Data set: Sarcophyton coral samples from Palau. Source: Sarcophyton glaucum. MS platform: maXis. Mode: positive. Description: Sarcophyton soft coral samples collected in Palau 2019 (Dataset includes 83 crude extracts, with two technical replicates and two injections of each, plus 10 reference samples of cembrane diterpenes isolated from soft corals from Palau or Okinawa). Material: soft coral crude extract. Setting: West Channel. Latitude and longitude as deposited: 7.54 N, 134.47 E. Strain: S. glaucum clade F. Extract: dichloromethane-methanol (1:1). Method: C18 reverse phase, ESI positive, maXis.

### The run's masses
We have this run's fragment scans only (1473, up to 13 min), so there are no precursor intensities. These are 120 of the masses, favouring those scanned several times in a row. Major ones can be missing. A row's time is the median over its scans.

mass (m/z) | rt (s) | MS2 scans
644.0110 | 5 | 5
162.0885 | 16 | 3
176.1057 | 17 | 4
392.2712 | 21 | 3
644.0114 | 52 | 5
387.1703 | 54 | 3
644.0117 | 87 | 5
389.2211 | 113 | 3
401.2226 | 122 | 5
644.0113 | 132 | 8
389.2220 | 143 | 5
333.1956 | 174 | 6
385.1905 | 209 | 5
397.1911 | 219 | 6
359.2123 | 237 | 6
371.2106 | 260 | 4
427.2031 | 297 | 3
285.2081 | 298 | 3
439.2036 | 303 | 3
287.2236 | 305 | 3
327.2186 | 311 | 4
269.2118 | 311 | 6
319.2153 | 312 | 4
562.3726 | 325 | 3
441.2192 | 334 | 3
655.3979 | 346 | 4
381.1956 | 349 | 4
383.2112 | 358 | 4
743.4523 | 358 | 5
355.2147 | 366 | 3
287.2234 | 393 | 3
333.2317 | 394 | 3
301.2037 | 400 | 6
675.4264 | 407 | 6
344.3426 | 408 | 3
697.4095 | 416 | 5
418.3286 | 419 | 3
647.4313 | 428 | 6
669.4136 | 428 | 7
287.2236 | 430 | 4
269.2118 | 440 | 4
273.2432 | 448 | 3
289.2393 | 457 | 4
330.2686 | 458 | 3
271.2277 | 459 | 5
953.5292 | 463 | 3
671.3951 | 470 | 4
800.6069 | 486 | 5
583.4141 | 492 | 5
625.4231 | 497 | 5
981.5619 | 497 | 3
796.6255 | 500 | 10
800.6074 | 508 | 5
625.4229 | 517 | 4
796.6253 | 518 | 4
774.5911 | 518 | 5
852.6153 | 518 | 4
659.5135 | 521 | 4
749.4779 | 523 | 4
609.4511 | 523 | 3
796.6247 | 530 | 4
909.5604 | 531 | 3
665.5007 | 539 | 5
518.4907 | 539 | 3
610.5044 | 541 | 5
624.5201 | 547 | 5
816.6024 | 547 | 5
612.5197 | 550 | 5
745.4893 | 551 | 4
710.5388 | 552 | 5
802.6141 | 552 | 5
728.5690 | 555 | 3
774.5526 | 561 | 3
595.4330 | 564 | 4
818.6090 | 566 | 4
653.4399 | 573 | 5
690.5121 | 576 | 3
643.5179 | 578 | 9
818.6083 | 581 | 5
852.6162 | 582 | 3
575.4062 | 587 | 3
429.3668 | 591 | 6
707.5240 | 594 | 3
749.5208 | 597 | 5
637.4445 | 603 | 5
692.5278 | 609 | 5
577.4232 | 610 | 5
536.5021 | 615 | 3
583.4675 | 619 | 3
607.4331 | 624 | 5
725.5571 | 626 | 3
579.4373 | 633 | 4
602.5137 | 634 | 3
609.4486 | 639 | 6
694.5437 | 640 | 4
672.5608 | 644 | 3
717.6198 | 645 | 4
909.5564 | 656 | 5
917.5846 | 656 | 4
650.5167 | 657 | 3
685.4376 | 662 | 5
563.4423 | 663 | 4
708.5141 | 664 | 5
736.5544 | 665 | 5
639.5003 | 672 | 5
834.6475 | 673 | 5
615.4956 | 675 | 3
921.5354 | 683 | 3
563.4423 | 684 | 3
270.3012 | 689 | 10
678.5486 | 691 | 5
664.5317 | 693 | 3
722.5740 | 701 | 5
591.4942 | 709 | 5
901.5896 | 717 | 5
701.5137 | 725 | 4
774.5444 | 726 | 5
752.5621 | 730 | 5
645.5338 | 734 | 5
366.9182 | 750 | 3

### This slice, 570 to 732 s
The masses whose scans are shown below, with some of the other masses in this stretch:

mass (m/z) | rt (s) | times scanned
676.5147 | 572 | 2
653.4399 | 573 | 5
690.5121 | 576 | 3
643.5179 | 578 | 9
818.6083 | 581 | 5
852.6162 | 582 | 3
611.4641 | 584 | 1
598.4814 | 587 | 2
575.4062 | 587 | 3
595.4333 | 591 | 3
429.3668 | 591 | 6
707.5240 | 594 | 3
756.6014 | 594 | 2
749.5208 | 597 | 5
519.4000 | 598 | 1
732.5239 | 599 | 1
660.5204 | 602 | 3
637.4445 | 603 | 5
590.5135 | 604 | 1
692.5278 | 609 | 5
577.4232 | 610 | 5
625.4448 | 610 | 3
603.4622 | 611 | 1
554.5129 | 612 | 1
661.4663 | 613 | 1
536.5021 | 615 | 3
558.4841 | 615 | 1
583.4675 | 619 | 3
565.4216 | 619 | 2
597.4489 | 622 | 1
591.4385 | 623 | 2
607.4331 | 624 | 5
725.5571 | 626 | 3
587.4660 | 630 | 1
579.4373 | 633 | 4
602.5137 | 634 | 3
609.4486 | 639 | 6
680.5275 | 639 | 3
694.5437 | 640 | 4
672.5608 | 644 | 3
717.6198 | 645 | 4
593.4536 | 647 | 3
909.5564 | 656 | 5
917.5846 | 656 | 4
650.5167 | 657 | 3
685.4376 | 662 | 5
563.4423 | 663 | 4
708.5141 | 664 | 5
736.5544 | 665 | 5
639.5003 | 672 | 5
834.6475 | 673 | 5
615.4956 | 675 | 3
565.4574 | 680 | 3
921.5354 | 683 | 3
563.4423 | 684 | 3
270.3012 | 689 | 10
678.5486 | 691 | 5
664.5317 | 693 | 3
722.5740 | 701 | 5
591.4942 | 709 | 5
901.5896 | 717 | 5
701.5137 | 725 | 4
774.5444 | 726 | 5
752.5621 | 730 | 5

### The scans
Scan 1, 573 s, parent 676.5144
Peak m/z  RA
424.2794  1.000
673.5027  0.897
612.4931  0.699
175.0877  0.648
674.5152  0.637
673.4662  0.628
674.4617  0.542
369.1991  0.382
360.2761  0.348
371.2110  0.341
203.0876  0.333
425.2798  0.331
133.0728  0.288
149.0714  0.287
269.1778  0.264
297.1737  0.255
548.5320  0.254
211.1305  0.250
Unassigned.

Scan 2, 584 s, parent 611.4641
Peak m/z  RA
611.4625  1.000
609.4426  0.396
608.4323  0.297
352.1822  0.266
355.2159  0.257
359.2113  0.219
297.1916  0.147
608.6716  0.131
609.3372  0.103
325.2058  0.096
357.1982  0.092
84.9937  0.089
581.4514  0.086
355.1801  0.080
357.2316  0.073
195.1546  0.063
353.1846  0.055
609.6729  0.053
Mass differences fit CH2O to 581.4514.

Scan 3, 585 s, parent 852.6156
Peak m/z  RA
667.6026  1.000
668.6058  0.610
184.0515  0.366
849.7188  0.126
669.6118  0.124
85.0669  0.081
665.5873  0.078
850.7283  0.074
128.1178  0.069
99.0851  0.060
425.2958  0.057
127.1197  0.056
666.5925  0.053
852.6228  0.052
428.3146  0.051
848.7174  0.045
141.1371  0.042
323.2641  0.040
Tentative composition C48H87NO9P+. Estimated probability 0.52.
Peak formulas, by exact mass: 667.6026: C45H79O3+; 666.5925: C41H81NO3P+; 665.5873: C45H77O3+

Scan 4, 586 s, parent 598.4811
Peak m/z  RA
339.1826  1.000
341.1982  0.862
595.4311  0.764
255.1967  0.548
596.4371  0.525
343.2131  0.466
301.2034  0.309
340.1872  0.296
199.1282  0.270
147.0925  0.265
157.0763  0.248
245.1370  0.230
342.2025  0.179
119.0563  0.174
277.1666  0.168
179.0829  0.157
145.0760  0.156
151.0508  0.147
Fragments with one fitting formula: 157.0763 C10H9N2+, 145.0760 C9H9N2+.

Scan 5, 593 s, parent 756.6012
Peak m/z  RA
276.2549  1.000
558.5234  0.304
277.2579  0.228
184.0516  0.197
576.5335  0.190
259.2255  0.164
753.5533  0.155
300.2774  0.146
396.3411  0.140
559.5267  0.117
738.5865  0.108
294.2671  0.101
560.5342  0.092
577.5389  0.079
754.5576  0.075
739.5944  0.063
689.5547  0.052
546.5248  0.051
Tentative composition C43H82NO9+. A better scan would help confirm this.

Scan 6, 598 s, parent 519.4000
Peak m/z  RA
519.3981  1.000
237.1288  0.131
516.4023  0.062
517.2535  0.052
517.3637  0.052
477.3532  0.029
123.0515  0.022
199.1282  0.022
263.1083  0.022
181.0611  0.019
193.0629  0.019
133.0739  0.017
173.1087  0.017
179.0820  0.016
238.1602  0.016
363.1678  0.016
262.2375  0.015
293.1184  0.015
Mass differences fit C3H6 to 477.3532.

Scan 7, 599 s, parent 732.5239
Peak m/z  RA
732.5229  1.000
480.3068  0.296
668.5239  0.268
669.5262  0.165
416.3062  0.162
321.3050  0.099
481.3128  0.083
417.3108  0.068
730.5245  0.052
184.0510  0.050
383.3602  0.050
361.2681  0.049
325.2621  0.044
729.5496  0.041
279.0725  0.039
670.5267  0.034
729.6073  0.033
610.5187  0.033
Unknown.

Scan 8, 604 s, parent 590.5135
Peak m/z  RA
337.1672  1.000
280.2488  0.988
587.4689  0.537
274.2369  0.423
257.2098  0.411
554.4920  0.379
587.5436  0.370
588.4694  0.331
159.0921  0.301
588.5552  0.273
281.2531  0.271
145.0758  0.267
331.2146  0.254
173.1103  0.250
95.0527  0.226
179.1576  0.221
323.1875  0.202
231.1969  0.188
Mass differences fit 2 H2O to 554.4920. Fragments with one fitting formula: 159.0921 C10H11N2+, 145.0758 C9H9N2+. Commonly read as 159.0921 (tryptophan immonium), though other structures fit.

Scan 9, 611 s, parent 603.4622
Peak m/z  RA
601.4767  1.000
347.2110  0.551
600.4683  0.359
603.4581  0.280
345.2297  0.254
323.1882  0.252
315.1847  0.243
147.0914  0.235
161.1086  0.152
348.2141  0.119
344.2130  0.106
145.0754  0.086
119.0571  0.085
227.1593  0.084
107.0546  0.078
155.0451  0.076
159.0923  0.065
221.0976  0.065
Fragments with one fitting formula: 159.0923 C10H11N2+, 155.0451 C6H7N2O3+, 147.0914 C9H11N2+.

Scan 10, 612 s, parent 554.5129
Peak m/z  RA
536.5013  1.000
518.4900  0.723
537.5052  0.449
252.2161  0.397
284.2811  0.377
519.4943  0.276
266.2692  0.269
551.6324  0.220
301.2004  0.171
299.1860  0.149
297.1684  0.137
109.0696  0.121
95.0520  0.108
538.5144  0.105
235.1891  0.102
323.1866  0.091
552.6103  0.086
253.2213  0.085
Mass differences fit H2O to 536.5013, 2 H2O to 518.4900.

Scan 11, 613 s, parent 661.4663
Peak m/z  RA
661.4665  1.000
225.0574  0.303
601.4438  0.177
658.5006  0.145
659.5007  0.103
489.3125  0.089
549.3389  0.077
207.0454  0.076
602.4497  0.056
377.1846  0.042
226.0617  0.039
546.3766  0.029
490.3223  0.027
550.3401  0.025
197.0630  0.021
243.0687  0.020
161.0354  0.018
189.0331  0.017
Tentative composition C37H66NaO8+.

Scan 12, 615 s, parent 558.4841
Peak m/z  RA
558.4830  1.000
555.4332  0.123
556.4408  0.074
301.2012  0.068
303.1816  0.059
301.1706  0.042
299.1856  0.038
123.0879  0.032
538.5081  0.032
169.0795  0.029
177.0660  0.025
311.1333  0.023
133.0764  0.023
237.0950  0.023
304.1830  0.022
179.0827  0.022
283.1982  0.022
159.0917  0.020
Fragments with one fitting formula: 159.0917 C10H11N2+, 133.0764 C8H9N2+. Commonly read as 159.0917 (tryptophan immonium), though other structures fit.

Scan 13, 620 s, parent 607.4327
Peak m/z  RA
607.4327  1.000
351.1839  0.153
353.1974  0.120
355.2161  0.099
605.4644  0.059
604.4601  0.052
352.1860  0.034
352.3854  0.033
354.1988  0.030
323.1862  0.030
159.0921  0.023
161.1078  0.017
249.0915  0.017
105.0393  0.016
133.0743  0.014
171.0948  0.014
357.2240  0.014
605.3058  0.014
Fragments with one fitting formula: 161.1078 C10H13N2+, 159.0921 C10H11N2+.

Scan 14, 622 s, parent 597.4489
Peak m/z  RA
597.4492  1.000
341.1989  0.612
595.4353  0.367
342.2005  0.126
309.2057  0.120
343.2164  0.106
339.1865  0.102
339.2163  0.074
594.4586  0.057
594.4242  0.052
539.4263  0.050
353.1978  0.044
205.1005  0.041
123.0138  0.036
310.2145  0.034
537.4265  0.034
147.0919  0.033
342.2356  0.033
Fragments with one fitting formula: 147.0919 C9H11N2+.

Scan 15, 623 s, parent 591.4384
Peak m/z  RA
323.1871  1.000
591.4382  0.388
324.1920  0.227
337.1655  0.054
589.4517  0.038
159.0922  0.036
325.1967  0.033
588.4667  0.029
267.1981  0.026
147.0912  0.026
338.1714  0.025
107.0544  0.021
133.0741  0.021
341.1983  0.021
Tentative formulas, best first: C34H59N2O6+, score 0.36.

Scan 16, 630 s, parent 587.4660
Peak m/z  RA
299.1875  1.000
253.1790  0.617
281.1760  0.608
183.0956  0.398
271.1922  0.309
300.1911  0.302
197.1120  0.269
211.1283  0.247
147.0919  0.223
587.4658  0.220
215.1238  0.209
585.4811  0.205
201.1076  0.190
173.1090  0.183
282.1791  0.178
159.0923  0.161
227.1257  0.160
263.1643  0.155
Fragments with one fitting formula: 159.0923 C10H11N2+, 147.0919 C9H11N2+. Commonly read as 159.0923 (tryptophan immonium), though other structures fit.

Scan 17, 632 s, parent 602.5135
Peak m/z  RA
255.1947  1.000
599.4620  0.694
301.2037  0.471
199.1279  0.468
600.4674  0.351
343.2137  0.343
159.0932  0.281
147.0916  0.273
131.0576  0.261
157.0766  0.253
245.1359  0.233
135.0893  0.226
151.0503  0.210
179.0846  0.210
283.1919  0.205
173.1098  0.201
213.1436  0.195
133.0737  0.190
Fragments with one fitting formula: 157.0766 C10H9N2+, 147.0916 C9H11N2+.

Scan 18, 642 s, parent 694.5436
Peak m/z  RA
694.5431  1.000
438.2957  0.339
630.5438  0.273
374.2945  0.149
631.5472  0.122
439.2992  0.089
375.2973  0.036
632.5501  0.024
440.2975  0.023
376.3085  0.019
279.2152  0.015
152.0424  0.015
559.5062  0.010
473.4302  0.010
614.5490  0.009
Likely inorganic or metal-containing ion. A better scan would help confirm this. Estimated probability 0.77.

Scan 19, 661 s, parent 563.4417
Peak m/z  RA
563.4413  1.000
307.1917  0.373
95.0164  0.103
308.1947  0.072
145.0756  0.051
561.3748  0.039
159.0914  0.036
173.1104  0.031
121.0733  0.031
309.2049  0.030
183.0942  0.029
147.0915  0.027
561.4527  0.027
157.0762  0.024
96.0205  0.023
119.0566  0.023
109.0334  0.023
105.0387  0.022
Fragments with one fitting formula: 159.0914 C10H11N2+, 157.0762 C10H9N2+, 147.0915 C9H11N2+, 145.0756 C9H9N2+.

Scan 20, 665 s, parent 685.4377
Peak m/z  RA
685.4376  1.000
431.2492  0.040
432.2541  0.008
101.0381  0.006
[M+Na]+ of C42H63O4P; a weak lead is Tris(2,4-di-tert-butylphenyl)phosphate, CC(C)(C)c1ccc(OP(=O)(Oc2ccc(C(C)(C)C)cc2C(C)(C)C)Oc2ccc(C(C)(C)C)cc2C(C)(C)C)c(C(C)(C)C)c1 or something close to it. Another ion of the same compound would help confirm this. Estimated probability 0.61.
Peak formulas, by exact mass: 685.4376: C42H63NaO4P+ precursor; 101.0381: C8H5+

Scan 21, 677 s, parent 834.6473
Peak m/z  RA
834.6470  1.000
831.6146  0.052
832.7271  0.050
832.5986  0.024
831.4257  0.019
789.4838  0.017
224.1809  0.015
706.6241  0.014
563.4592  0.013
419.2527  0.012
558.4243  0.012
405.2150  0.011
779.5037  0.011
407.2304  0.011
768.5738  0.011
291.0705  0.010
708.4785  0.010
Tentative composition C47H89NNaO9+. Another ion of the same compound would help confirm this.

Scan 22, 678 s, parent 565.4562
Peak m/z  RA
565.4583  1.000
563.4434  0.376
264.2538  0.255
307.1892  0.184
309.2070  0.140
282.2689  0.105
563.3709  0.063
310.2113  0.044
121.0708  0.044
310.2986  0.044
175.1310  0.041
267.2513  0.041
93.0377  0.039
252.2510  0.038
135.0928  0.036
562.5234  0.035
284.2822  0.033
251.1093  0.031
Not annotated.

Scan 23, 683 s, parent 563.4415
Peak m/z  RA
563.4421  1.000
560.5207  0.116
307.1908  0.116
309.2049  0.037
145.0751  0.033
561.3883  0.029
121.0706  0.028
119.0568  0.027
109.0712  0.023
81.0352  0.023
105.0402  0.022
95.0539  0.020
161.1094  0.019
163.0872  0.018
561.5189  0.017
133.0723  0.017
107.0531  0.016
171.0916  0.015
Fragments with one fitting formula: 171.0916 C11H11N2+.

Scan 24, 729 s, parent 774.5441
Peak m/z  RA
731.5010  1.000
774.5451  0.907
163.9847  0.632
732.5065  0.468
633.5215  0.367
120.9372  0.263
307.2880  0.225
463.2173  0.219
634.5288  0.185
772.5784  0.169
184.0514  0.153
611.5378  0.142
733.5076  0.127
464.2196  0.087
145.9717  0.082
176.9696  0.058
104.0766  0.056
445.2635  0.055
Tentatively the lipid PE O-38:5 (C43H78NO7P, [M+Na]+). Another ion of the same compound would help confirm this. Estimated probability 0.57.
Peak formulas, by exact mass: 774.5451: C43H78NNaO7P+ precursor; 731.5010: C41H73NaO7P+; 634.5288: C37H74NNaO3P+; 633.5215: C41H70NaO3+

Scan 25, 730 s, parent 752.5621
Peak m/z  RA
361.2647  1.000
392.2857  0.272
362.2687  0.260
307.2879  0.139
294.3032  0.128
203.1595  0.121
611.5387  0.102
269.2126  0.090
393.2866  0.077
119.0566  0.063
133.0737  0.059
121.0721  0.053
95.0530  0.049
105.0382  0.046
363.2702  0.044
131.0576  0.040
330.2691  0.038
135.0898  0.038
Comes out with scan 24, and the two masses fit one molecule, C43H78NO7P, as [M+Na]+ there and [M+H]+ here. Tentatively the lipid PE O-38:5 (C43H78NO7P, [M+H]+). A better scan would help confirm this. Estimated probability 0.68.
Peak formulas, by exact mass: 611.5387: C41H71O3+

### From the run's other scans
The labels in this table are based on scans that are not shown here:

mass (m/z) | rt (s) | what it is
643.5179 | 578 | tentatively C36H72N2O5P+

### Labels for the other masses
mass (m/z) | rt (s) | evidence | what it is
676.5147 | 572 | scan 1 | unknown
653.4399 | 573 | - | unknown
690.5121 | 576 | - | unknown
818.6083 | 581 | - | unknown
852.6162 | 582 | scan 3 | tentatively C48H87NO9P+
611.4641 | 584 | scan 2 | unknown
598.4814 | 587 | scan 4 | unknown
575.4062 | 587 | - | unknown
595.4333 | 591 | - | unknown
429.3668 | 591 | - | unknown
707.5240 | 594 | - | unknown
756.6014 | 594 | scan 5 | tentatively C43H82NO9+
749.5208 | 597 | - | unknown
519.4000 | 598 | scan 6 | unknown
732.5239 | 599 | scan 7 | unknown
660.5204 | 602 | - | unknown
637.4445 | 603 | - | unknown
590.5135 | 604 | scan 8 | unknown
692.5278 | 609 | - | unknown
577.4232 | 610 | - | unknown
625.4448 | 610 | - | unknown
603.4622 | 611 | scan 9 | unknown
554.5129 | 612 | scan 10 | unknown
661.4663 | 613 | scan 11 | tentatively C37H66NaO8+
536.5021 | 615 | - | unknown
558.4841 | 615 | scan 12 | unknown
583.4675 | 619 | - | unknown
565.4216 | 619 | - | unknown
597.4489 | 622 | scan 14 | unknown
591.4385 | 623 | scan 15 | unknown
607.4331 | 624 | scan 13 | unknown
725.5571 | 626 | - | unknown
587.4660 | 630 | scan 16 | unknown
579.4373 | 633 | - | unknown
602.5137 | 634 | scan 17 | unknown
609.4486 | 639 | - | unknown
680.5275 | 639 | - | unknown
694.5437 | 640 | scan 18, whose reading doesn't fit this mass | unknown
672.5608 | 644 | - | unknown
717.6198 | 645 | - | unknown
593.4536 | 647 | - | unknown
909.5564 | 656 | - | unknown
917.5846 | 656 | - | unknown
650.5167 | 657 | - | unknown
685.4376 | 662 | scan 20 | tentatively Tris(2,4-di-tert-butylphenyl)phosphate or an isomer, C42H63O4P [M+Na]+, usually a lab contaminant
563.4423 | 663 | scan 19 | unknown
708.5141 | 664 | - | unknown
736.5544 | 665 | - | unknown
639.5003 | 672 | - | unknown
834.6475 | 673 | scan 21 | tentatively C47H89NNaO9+
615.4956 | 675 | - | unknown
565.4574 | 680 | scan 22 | unknown
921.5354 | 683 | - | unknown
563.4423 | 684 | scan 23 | unknown
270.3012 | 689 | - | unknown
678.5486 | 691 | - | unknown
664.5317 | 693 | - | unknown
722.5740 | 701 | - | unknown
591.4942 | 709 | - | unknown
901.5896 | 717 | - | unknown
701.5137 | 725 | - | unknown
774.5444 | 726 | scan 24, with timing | probably [M+Na]+ of the molecule that gives 752.5621 (tentatively PE O-38:5)
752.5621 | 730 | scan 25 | tentatively PE O-38:5, C43H78NO7P [M+H]+

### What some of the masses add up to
- At 730 s, 2 masses probably come from one molecule, tentatively PE O-38:5 (C43H78NO7P): 752.5621 [M+H]+ and 774.5444 [M+Na]+.